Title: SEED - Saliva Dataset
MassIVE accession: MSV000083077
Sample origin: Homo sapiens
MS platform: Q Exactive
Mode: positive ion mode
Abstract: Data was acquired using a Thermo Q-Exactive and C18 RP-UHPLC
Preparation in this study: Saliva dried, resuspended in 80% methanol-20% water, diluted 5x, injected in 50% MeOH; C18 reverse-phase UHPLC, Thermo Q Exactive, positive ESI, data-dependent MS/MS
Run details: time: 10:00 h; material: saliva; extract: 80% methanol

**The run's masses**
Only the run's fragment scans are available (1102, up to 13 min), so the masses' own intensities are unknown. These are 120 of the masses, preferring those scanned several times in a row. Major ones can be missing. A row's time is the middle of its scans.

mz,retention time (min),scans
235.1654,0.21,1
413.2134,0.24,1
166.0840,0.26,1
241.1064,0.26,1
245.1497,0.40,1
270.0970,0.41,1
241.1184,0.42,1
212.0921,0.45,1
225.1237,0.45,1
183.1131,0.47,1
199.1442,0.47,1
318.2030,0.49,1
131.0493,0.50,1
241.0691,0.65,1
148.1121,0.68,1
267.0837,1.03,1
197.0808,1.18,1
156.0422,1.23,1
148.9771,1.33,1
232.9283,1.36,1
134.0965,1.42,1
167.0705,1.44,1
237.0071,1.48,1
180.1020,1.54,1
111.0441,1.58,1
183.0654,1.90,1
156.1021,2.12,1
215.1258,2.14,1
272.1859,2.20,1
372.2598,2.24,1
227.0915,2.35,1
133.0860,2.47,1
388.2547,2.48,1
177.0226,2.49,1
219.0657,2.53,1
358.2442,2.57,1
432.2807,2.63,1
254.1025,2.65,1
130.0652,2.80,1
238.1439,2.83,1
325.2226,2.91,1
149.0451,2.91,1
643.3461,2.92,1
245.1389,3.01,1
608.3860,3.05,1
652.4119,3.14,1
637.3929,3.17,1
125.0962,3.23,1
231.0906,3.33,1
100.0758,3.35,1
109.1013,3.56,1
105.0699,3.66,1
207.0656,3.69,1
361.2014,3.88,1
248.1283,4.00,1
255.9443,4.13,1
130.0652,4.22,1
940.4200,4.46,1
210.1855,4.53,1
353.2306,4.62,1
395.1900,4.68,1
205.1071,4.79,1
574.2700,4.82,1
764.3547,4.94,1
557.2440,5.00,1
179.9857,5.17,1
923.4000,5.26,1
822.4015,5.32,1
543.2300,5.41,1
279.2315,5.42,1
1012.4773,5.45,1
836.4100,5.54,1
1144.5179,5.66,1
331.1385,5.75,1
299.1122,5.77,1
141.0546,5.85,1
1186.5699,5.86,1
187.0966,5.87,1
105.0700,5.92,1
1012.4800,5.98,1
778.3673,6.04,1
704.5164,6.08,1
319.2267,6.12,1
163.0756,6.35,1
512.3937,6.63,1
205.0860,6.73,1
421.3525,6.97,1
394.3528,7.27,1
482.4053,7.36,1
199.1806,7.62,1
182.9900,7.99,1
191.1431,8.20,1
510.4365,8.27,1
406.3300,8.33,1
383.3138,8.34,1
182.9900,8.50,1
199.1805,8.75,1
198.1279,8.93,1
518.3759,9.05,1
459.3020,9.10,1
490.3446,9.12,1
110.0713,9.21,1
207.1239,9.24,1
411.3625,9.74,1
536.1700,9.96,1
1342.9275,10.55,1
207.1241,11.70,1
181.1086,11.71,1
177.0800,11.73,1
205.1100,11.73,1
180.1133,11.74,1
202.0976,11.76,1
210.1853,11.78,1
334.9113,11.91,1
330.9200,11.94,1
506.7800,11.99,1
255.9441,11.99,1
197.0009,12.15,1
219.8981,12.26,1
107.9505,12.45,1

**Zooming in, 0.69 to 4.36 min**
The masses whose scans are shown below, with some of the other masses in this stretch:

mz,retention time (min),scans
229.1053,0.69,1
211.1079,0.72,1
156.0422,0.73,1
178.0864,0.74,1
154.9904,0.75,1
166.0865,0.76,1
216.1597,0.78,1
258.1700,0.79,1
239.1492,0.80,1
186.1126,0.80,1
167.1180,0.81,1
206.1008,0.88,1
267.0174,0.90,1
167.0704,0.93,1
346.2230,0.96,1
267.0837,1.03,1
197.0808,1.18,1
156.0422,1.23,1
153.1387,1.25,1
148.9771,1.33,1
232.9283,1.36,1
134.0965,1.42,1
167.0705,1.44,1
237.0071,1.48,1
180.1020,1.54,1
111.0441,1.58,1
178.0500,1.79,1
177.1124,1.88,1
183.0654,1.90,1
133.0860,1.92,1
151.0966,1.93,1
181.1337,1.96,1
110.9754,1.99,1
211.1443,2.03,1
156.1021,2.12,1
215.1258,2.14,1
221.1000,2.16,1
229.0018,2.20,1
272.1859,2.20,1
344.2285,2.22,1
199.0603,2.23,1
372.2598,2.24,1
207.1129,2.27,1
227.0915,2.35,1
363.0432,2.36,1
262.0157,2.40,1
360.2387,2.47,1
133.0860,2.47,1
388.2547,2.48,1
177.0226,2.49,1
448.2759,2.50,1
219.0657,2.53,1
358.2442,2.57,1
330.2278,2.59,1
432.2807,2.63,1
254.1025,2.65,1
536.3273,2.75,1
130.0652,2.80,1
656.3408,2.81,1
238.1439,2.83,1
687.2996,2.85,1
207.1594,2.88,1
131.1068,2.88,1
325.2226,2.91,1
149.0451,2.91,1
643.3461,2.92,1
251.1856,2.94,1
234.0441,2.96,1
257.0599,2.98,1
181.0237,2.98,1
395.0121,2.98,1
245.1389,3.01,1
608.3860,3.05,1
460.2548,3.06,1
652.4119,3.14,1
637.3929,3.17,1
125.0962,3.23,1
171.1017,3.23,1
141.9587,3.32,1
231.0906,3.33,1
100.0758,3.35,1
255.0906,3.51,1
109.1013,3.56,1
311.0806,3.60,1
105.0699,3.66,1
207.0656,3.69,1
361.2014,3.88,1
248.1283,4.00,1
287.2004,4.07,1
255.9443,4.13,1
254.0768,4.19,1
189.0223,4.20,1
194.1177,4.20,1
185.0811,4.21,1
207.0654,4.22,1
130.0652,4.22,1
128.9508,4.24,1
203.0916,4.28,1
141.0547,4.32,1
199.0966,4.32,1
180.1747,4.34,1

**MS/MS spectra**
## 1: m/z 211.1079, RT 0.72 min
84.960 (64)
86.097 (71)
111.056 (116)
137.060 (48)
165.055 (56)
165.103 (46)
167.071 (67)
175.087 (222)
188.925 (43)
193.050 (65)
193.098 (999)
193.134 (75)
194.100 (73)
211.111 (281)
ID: Ion C10H15N2O3+, likely [M+H]+ of C10H14N2O3; structure open. (p = 0.88).
Fragment ions: 193.098: C10H13N2O2+ loss of H2O; 175.087: C10H11N2O+ loss of 2 H2O; 167.071: C9H11O3+ loss of CH4N2; 165.103: C9H13N2O+ loss of CH2O2; 165.055: C9H9O3+ loss of CH6N2; 137.060: C8H9O2+ loss of C2H6N2O; 111.056: C5H7N2O+ loss of C5H8O2; 86.097: C5H12N+ loss of C5H3NO3

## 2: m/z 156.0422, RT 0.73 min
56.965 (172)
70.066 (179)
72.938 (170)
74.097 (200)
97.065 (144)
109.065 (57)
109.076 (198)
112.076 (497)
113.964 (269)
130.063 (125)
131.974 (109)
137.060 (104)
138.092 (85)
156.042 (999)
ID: The ion is C8H7NNaO+. This ion alone may not settle the call. Some main peaks are unassigned, so the spectrum may be mixed.

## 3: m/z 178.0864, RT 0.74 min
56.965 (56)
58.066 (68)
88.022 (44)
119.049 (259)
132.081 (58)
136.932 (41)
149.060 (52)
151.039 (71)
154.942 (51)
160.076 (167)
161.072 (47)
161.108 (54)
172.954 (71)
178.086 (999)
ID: The ion is C10H12NO2+. (p = 0.97).
Chance of each structure for C10H11NO2 [M+H]+: CN1CC23CC1C=CC2=CC(=O)O3: 0.08; 1,2-Dehydrosalsolinol, CC1=NCCc2cc(O)c(O)cc21: 0.04; Cc1nc2cc(C)c(CO)cc2o1 (in silico): 0.03; something else: 0.85
Fragment ions: 178.086: precursor; 160.076: C10H10NO+ loss of H2O; 149.060: C9H9O2+ loss of CH3N; 132.081: C9H10N+ loss of CH2O2; 119.049: C8H7O+ loss of C2H5NO; 58.066: C3H8N+ loss of C7H4O2

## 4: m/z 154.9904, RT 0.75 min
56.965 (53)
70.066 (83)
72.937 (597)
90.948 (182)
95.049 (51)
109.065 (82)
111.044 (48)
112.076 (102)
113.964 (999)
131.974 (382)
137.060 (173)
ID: Likely inorganic or metal-containing ion. (p = 0.80)

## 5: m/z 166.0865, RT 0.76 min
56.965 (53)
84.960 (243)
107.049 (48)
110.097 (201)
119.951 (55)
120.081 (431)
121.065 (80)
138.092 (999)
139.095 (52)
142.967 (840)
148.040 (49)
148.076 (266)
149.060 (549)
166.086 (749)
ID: The ion is C9H12NO2+. (p = 0.98).
Chance of each structure for C9H11NO2 [M+H]+: Phenylalanine, NC(Cc1ccccc1)C(=O)O: 0.26; something else: 0.74
Fragment ions: 166.086: precursor; 149.060: C9H9O2+ loss of NH3; 148.076: C9H10NO+ loss of H2O; 138.092: C8H12NO+ loss of CO; 121.065: C8H9O+ loss of CH3NO; 120.081: C8H10N+ loss of CH2O2; 110.097: C7H12N+ loss of C2O2; 107.049: C7H7O+ loss of C2H5NO

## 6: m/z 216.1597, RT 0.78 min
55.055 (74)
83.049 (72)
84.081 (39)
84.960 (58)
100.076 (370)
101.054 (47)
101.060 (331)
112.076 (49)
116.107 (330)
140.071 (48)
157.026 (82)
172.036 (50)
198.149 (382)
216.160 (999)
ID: Ion C11H22NO3+, likely [M+H]+ of C11H21NO3; structure open. (p = 0.97).
Fragment ions: 216.160: precursor; 198.149: C11H20NO2+ loss of H2O; 116.107: C6H14NO+ loss of C5H8O2; 112.076: C6H10NO+ loss of C5H12O2; 101.060: C5H9O2+ loss of C6H13NO; 100.076: C5H10NO+ loss of C6H12O2; 84.081: C5H10N+ loss of C6H12O3; 83.049: C5H7O+ loss of C6H15NO2; 55.055: C4H7+ loss of C7H15NO3

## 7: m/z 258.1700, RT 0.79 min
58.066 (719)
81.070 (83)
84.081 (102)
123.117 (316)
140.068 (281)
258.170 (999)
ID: Ion C13H24NO4+, likely [M+H]+ of C13H23NO4; structure open. (p = 0.89).
Chance of each structure for C13H23NO4 [M+H]+: 4-oxo-4-(2,2,6,6-tetramethylpiperidin-4-yl)oxybutanoic acid, CC1(C)CC(OC(=O)CCC(=O)O)CC(C)(C)N1: 0.36; COC(=O)CC(=O)OC1CC(C)(C)NC(C)(C)C1: 0.08; something else: 0.56
Fragment ions: 258.170: precursor; 123.117: C9H15+ loss of C4H9NO4; 84.081: C5H10N+ loss of C8H14O4; 81.070: C6H9+ loss of C7H15NO4; 58.066: C3H8N+

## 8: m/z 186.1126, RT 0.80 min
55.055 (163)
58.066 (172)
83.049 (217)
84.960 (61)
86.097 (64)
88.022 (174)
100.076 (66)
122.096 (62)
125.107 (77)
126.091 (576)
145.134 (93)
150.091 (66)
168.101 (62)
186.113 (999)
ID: The ion is C9H16NO3+. (p = 0.96).
Chance of each structure for C9H15NO3 [M+H]+: 6-(cyclopropylamino)-6-oxohexanoic acid, O=C(O)CCCCC(=O)NC1CC1: 0.16; something else: 0.84
Fragment ions: 186.113: precursor; 168.101: C9H14NO2+ loss of H2O; 150.091: C9H12NO+ loss of 2 H2O; 126.091: C7H12NO+ loss of C2H4O2; 122.096: C8H12N+ loss of CH2O2 + H2O; 100.076: C5H10NO+ loss of C4H6O2; 86.097: C5H12N+ loss of C4H4O3; 83.049: C5H7O+ loss of C4H9NO2; 58.066: C3H8N+ loss of C6H8O3; 55.055: C4H7+ loss of C5H9NO3

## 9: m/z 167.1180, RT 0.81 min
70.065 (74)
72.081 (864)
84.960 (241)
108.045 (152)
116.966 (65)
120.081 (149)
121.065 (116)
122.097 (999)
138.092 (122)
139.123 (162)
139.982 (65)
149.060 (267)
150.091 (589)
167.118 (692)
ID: The ion is C9H15N2O+. (p = 0.98).
Chance of each structure for C9H14N2O [M+H]+: NCCCCn1cccc1C=O (in silico): 0.12; NCCCCc1ccc(C=O)[nH]1 (in silico): 0.04; something else: 0.84
Fragment ions: 167.118: precursor; 150.091: C9H12NO+ loss of NH3; 139.123: C8H15N2+ loss of CO; 138.092: C8H12NO+ loss of CH3N; 122.097: C8H12N+ loss of CH3NO; 121.065: C8H9O+ loss of CH6N2; 120.081: C8H10N+ loss of CH5NO; 108.045: C6H6NO+ loss of C3H9N; 72.081: C4H10N+ loss of C5H5NO; 70.065: C4H8N+ loss of C5H7NO

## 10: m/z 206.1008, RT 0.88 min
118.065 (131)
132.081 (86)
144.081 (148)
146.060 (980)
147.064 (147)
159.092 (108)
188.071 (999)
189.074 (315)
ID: Tentatively Tryptophan, NC(Cc1c[nH]c2ccccc12)C(=O)O (C11H12N2O2, [M+H]+). (p = 0.50) Class: Indoles and derivatives. What was isolated is the M+1 isotope of that ion.

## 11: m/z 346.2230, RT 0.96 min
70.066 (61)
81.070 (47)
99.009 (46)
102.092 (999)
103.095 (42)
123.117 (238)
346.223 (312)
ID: Ion C17H32NO6+, likely [M+H]+ of C17H31NO6; structure open. (p = 0.98).
Chance of each structure for C17H31NO6 [M+H]+: CC1(C)CC(OC(=O)CCC(=O)OCCO)CC(C)(C)N1CCO (in silico): 0.16; CC1(C)CC(OCCOC(=O)CCC(=O)O)CC(C)(C)N1CCO (in silico): 0.05; something else: 0.79
Fragment ions: 346.223: precursor; 123.117: C9H15+; 102.092: C5H12NO+; 81.070: C6H9+; 70.066: C4H8N+

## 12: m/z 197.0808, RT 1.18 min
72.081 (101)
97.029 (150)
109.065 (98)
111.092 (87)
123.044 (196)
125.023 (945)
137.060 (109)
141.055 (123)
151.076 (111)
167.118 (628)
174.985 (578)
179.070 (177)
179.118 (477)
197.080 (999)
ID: The ion is C10H13O4+. (p = 1.00).
Fragment ions: 197.080: precursor; 179.070: C10H11O3+ loss of H2O; 151.076: C9H11O2+ loss of CH2O2; 141.055: C7H9O3+ loss of C3H4O; 137.060: C8H9O2+ loss of C2H4O2; 125.023: C6H5O3+ loss of C4H8O; 123.044: C7H7O2+ loss of C3H6O2; 109.065: C7H9O+ loss of C3H4O3; 97.029: C5H5O2+ loss of C5H8O2

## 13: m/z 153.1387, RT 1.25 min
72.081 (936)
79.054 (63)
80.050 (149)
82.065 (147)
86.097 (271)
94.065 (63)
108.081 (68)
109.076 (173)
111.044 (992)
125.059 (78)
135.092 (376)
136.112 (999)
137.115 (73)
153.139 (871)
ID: The ion is C9H17N2+. (p = 0.99).
Fragment ions: 153.139: precursor; 136.112: C9H14N+ loss of NH3; 109.076: C6H9N2+ loss of C3H8; 108.081: C7H10N+ loss of C2H7N; 94.065: C6H8N+ loss of C3H9N; 86.097: C5H12N+ loss of C4H5N; 82.065: C5H8N+ loss of C4H9N; 80.050: C5H6N+ loss of C4H11N; 79.054: C6H7+ loss of C3H10N2; 72.081: C4H10N+ loss of C5H7N

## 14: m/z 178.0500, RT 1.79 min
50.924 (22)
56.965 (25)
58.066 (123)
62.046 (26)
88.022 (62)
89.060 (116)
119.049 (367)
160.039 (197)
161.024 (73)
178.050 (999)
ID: The ion is C9H8NO3+. (p = 1.00).
Fragment ions: 178.050: precursor; 161.024: C9H5O3+ loss of NH3; 160.039: C9H6NO2+ loss of H2O; 119.049: C8H7O+ loss of CHNO2

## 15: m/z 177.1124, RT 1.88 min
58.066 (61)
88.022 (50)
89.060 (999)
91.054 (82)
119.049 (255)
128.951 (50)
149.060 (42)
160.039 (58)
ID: The ion is C8H17O4+. (p = 1.00).
Fragment ions: 91.054: C7H7+; 89.060: C4H9O2+ loss of C4H8O2

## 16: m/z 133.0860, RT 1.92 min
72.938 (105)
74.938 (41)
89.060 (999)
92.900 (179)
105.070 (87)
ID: Ion C6H13O3+, likely [M+H]+ of C6H12O3; structure open. (p = 0.90).
Chance of each structure for C6H12O3 [M+H]+: Paraldehyde, CC1OC(C)OC(C)O1: 0.33; 9-Crown-3, C1COCCOCCO1: 0.19; something else: 0.48
Fragment ions: 89.060: C4H9O2+ loss of C2H4O

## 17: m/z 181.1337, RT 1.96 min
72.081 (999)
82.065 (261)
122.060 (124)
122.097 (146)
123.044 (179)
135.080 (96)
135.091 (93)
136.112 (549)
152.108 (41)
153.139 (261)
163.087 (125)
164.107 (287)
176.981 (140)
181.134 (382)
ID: The ion is C10H17N2O+. (p = 0.99).
Chance of each structure for C10H16N2O [M+H]+: Cc1ccc(C=O)n1CCCCN (in silico): 0.09; 4-(4-aminobutylamino)phenol, NCCCCNc1ccc(O)cc1: 0.04; something else: 0.87
Fragment ions: 181.134: precursor; 164.107: C10H14NO+ loss of NH3; 153.139: C9H17N2+ loss of CO; 152.108: C9H14NO+ loss of CH3N; 136.112: C9H14N+ loss of CH3NO; 135.091: C8H11N2+ loss of C2H6O; 135.080: C9H11O+ loss of CH6N2; 122.097: C8H12N+ loss of C2H5NO; 122.060: C7H8NO+ loss of C3H9N; 82.065: C5H8N+ loss of C5H9NO; 72.081: C4H10N+ loss of C6H7NO

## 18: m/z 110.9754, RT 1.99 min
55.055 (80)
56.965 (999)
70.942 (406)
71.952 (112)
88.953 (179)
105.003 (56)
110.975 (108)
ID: Likely inorganic or metal-containing ion. (p = 0.80)

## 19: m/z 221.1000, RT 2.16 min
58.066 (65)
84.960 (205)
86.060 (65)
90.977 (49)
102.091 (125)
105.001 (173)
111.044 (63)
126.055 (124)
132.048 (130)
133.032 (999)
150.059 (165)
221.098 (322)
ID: Fragments with one fitting formula: 126.055 C6H8NO2+, 102.091 C5H12NO+, 86.060 C4H8NO+, 58.066 C3H8N+. No formula scored well. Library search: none.

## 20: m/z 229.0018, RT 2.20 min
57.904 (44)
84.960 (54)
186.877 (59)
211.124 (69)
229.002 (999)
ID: Likely inorganic or metal-containing ion. (p = 0.65)

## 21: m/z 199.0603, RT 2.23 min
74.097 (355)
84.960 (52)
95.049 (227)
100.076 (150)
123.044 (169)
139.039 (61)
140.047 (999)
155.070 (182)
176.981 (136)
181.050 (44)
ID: Likely Syringic acid, COc1cc(C(=O)O)cc(OC)c1O (C9H10O5, [M+H]+). (p = 0.77). Class: Benzene and substituted derivatives.
Chance of each structure for C9H10O5 [M+H]+: Syringic acid, COc1cc(C(=O)O)cc(OC)c1O: 0.77; 3-Hydroxy-4,5-dimethoxybenzoic acid, COc1cc(C(=O)O)cc(O)c1OC: 0.05; something else: 0.18
Fragment ions: 181.050: C9H9O4+ loss of H2O; 155.070: C8H11O3+ loss of CO2; 140.047: C7H8O3+•; 139.039: C7H7O3+ loss of C2H4O2; 123.044: C7H7O2+ loss of C2H4O3; 95.049: C6H7O+ loss of C3H4O4

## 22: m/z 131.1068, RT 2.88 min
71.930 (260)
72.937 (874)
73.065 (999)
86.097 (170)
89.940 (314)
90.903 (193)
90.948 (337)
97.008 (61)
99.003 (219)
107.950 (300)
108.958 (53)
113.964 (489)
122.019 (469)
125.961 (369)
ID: Fragments with one fitting formula: 86.097 C5H12N+, 73.065 C4H9O+. Commonly read as 86.097 (leucine or isoleucine immonium), though other structures fit. No formula scored well. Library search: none.

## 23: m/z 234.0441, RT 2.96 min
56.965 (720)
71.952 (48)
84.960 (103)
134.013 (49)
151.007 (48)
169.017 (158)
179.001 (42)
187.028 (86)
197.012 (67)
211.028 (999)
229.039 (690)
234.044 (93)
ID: Reads as calcium adduct ion (CaC10H12NO3+). (p = 0.85)

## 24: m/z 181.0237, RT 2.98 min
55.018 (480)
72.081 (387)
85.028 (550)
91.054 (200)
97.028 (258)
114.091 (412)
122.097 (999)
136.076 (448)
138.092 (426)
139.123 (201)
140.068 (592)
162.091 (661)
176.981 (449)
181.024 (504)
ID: Fragments with one fitting formula: 97.028 C5H5O2+, 85.028 C4H5O2+, 55.018 C3H3O+. No formula scored well. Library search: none.

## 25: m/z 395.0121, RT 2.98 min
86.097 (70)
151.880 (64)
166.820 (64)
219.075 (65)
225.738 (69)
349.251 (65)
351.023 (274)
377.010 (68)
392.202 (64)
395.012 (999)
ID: Best ion formula, uncertain: C18H14Cl3N2O2+.

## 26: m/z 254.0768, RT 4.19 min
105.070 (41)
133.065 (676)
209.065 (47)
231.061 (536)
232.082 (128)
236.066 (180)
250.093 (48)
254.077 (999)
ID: Neutral losses: H2O to 236.066. No formula scored well. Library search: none.

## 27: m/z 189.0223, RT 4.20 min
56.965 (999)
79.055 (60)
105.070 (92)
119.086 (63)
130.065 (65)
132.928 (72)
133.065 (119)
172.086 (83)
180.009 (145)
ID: Fragments with one fitting formula: 79.055 C6H7+. No formula scored well. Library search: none.

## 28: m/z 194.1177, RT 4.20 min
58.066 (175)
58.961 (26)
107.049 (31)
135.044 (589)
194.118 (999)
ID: Tentatively (4-carboxyphenyl)methyl-trimethylazanium, C[N+](C)(C)Cc1ccc(C(=O)O)cc1 (C11H16NO2, [M]+). (p = 0.57).
Chance of each structure for C11H16NO2 [M]+: (4-carboxyphenyl)methyl-trimethylazanium, C[N+](C)(C)Cc1ccc(C(=O)O)cc1: 0.57; (3-carboxyphenyl)methyl-trimethylazanium, C[N+](C)(C)Cc1cccc(C(=O)O)c1: 0.06; something else: 0.37
Fragment ions: 194.118: precursor; 135.044: C8H7O2+ loss of C3H9N; 107.049: C7H7O+ loss of C4H9NO; 58.066: C3H8N+ loss of C8H8O2

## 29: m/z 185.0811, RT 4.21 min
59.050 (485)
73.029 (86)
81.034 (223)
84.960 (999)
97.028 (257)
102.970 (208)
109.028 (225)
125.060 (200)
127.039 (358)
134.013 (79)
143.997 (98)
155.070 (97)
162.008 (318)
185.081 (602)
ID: The ion is C9H13O4+. (p = 1.00).
Fragment ions: 185.081: precursor; 155.070: C8H11O3+ loss of CH2O; 127.039: C6H7O3+ loss of C3H6O; 125.060: C7H9O2+ loss of C2H4O2; 109.028: C6H5O2+ loss of C3H8O2; 97.028: C5H5O2+ loss of C4H8O2; 81.034: C5H5O+ loss of C4H8O3; 73.029: C3H5O2+ loss of C6H8O2; 59.050: C3H7O+ loss of C6H6O3

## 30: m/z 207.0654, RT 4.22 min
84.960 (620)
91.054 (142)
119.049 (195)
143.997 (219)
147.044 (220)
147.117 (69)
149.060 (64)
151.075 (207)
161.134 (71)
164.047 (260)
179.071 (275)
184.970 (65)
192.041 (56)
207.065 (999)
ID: Ion C11H11O4+, likely [M+H]+ of C11H10O4; structure open. (p = 0.91).
Fragment ions: 207.065: precursor; 179.071: C10H11O3+ loss of CO; 164.047: C9H8O3+•; 151.075: C9H11O2+ loss of C2O2; 149.060: C9H9O2+ loss of C2H2O2; 147.044: C9H7O2+ loss of C2H4O2; 119.049: C8H7O+ loss of C3H4O3; 91.054: C7H7+ loss of C4H4O4

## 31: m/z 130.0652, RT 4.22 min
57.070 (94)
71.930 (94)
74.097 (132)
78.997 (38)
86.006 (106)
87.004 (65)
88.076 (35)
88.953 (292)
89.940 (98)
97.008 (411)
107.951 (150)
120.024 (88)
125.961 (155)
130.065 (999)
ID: Best ion formula, uncertain: C9H8N+.

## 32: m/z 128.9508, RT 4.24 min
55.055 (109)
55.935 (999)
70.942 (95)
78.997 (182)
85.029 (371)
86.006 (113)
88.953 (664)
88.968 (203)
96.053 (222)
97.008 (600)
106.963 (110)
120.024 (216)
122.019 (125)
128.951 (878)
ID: Likely inorganic or metal-containing ion. This scan alone may not settle the call. (p = 0.78)

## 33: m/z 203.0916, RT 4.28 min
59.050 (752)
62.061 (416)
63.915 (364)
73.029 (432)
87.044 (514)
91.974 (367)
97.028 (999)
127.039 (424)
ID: Best ion formula, uncertain: C9H15O5+. (p = 0.73).
Chance of each structure: CC1COCC2OC=C(O)C(O)C2O1 as [M+H]+ (in silico): 0.12; COC1OC2COC(C)OC2C2OC12 as [M+H]+: 0.08; CC1COCC2OC(O)C(O)C(O)C2O1 as [M+H-H2O]+: 0.03; something else: 0.77
Fragment ions: 127.039: C6H7O3+ loss of C3H8O2; 97.028: C5H5O2+ loss of C4H10O3; 87.044: C4H7O2+ loss of C5H8O3; 73.029: C3H5O2+ loss of C6H10O3; 59.050: C3H7O+ loss of C6H8O4

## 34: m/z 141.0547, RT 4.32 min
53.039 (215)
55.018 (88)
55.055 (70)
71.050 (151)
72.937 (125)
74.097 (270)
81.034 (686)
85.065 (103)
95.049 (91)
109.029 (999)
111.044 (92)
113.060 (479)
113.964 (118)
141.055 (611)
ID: Ion C7H9O3+, likely [M+H]+ of C7H8O3; structure open. (p = 0.82).
Fragment ions: 141.055: precursor; 113.060: C6H9O2+ loss of CO; 111.044: C6H7O2+ loss of CH2O; 109.029: C6H5O2+ loss of CH4O; 95.049: C6H7O+ loss of CH2O2; 85.065: C5H9O+ loss of C2O2; 81.034: C5H5O+ loss of C2H4O2; 71.050: C4H7O+ loss of C3H2O2; 55.055: C4H7+ loss of C3H2O3; 55.018: C3H3O+ loss of C4H6O2; 53.039: C4H5+ loss of C3H4O3

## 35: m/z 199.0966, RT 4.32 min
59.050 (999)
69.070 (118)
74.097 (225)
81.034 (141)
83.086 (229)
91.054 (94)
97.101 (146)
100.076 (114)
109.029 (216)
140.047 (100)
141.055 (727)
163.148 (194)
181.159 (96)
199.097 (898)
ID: Ion C10H15O4+, likely [M+H]+ of C10H14O4; structure open. (p = 0.79).
Fragment ions: 199.097: precursor; 141.055: C7H9O3+ loss of C3H6O; 109.029: C6H5O2+ loss of C4H10O2; 97.101: C7H13+ loss of C3H2O4; 91.054: C7H7+ loss of C3H8O4; 83.086: C6H11+ loss of C4H4O4; 81.034: C5H5O+ loss of C5H10O3; 69.070: C5H9+ loss of C5H6O4; 59.050: C3H7O+ loss of C7H8O3

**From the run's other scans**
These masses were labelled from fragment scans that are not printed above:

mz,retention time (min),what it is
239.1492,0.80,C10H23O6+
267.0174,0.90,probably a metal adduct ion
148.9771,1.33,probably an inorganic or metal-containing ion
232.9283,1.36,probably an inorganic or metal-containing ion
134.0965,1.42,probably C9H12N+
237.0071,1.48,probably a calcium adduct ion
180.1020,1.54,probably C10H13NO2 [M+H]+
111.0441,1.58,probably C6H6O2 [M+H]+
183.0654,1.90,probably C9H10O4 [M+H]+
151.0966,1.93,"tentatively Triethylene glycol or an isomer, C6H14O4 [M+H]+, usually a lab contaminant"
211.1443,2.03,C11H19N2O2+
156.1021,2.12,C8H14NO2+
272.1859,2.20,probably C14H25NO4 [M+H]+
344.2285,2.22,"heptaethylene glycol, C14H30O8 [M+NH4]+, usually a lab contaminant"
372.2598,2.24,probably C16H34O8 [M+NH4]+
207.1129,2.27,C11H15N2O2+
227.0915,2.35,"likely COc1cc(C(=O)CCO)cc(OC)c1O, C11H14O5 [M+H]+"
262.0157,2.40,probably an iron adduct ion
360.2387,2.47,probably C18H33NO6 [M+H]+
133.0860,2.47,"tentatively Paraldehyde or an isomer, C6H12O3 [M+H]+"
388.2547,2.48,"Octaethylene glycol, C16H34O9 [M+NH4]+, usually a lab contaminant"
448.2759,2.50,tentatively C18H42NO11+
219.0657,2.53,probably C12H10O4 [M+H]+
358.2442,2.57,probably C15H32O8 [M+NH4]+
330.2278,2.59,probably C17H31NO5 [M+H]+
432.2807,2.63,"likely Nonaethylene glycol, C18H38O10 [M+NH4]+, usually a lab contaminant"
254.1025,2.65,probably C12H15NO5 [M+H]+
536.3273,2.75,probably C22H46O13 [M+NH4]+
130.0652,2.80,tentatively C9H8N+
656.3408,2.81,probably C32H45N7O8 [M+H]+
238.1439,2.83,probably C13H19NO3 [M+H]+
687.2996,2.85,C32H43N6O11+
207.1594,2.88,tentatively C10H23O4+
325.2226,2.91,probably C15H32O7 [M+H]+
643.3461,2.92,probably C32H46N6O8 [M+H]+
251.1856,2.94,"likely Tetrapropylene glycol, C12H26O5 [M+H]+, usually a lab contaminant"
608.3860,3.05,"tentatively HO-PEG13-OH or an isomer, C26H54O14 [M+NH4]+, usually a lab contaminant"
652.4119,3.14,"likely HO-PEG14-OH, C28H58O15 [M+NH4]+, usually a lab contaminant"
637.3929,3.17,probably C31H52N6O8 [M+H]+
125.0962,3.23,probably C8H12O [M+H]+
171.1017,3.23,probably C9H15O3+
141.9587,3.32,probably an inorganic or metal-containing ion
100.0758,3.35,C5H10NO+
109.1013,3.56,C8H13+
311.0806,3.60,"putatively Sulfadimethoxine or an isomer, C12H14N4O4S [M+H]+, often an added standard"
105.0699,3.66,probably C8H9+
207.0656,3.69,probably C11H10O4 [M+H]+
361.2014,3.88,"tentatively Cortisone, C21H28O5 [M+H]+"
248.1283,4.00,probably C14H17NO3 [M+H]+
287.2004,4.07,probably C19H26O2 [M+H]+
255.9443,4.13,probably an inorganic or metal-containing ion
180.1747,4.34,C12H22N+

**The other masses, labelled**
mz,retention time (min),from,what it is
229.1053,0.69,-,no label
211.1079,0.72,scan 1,probably C10H14N2O3 [M+H]+
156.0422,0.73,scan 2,probably C8H7NNaO+ (the spectrum may be mixed)
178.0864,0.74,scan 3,C10H12NO2+
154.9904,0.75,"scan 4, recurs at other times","probably an inorganic or metal-containing ion (perhaps background, or a peak's tail)"
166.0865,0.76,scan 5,C9H12NO2+
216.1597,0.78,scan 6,probably C11H21NO3 [M+H]+
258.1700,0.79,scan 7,probably C13H23NO4 [M+H]+
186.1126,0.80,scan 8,C9H16NO3+
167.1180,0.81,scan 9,C9H15N2O+
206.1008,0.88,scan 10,perhaps an isotope peak of C11H13N2O2+
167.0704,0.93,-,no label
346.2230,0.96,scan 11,probably C17H31NO6 [M+H]+
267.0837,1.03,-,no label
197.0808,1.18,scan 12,C10H13O4+
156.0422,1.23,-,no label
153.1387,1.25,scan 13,C9H17N2+
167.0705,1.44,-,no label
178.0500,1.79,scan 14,C9H8NO3+
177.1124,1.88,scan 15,C8H17O4+
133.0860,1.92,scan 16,probably C6H12O3 [M+H]+
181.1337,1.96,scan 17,C10H17N2O+
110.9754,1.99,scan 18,probably an inorganic or metal-containing ion
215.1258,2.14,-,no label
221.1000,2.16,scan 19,no label
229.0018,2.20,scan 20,probably an inorganic or metal-containing ion
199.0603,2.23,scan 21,"likely Syringic acid, C9H10O5 [M+H]+"
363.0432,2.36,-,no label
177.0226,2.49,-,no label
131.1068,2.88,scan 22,no label
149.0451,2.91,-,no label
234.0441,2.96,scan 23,probably a calcium adduct ion
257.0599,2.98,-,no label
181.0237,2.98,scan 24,no label
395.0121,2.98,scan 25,tentatively C18H14Cl3N2O2+
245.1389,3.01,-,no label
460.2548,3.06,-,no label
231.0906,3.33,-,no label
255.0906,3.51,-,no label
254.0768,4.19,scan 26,no label
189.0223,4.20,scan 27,no label
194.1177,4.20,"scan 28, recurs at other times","tentatively (4-carboxyphenyl)methyl-trimethylazanium, C11H16NO2 [M]+, usually a lab contaminant (perhaps background, or a peak's tail)"
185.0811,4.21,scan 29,C9H13O4+
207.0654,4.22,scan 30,probably C11H10O4 [M+H]+
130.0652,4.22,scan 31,tentatively C9H8N+
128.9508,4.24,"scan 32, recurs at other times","probably an inorganic or metal-containing ion (perhaps background, or a peak's tail)"
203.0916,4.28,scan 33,tentatively C9H15O5+
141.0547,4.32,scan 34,probably C7H8O3 [M+H]+
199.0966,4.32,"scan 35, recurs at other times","probably C10H14O4 [M+H]+ (perhaps background, or a peak's tail)"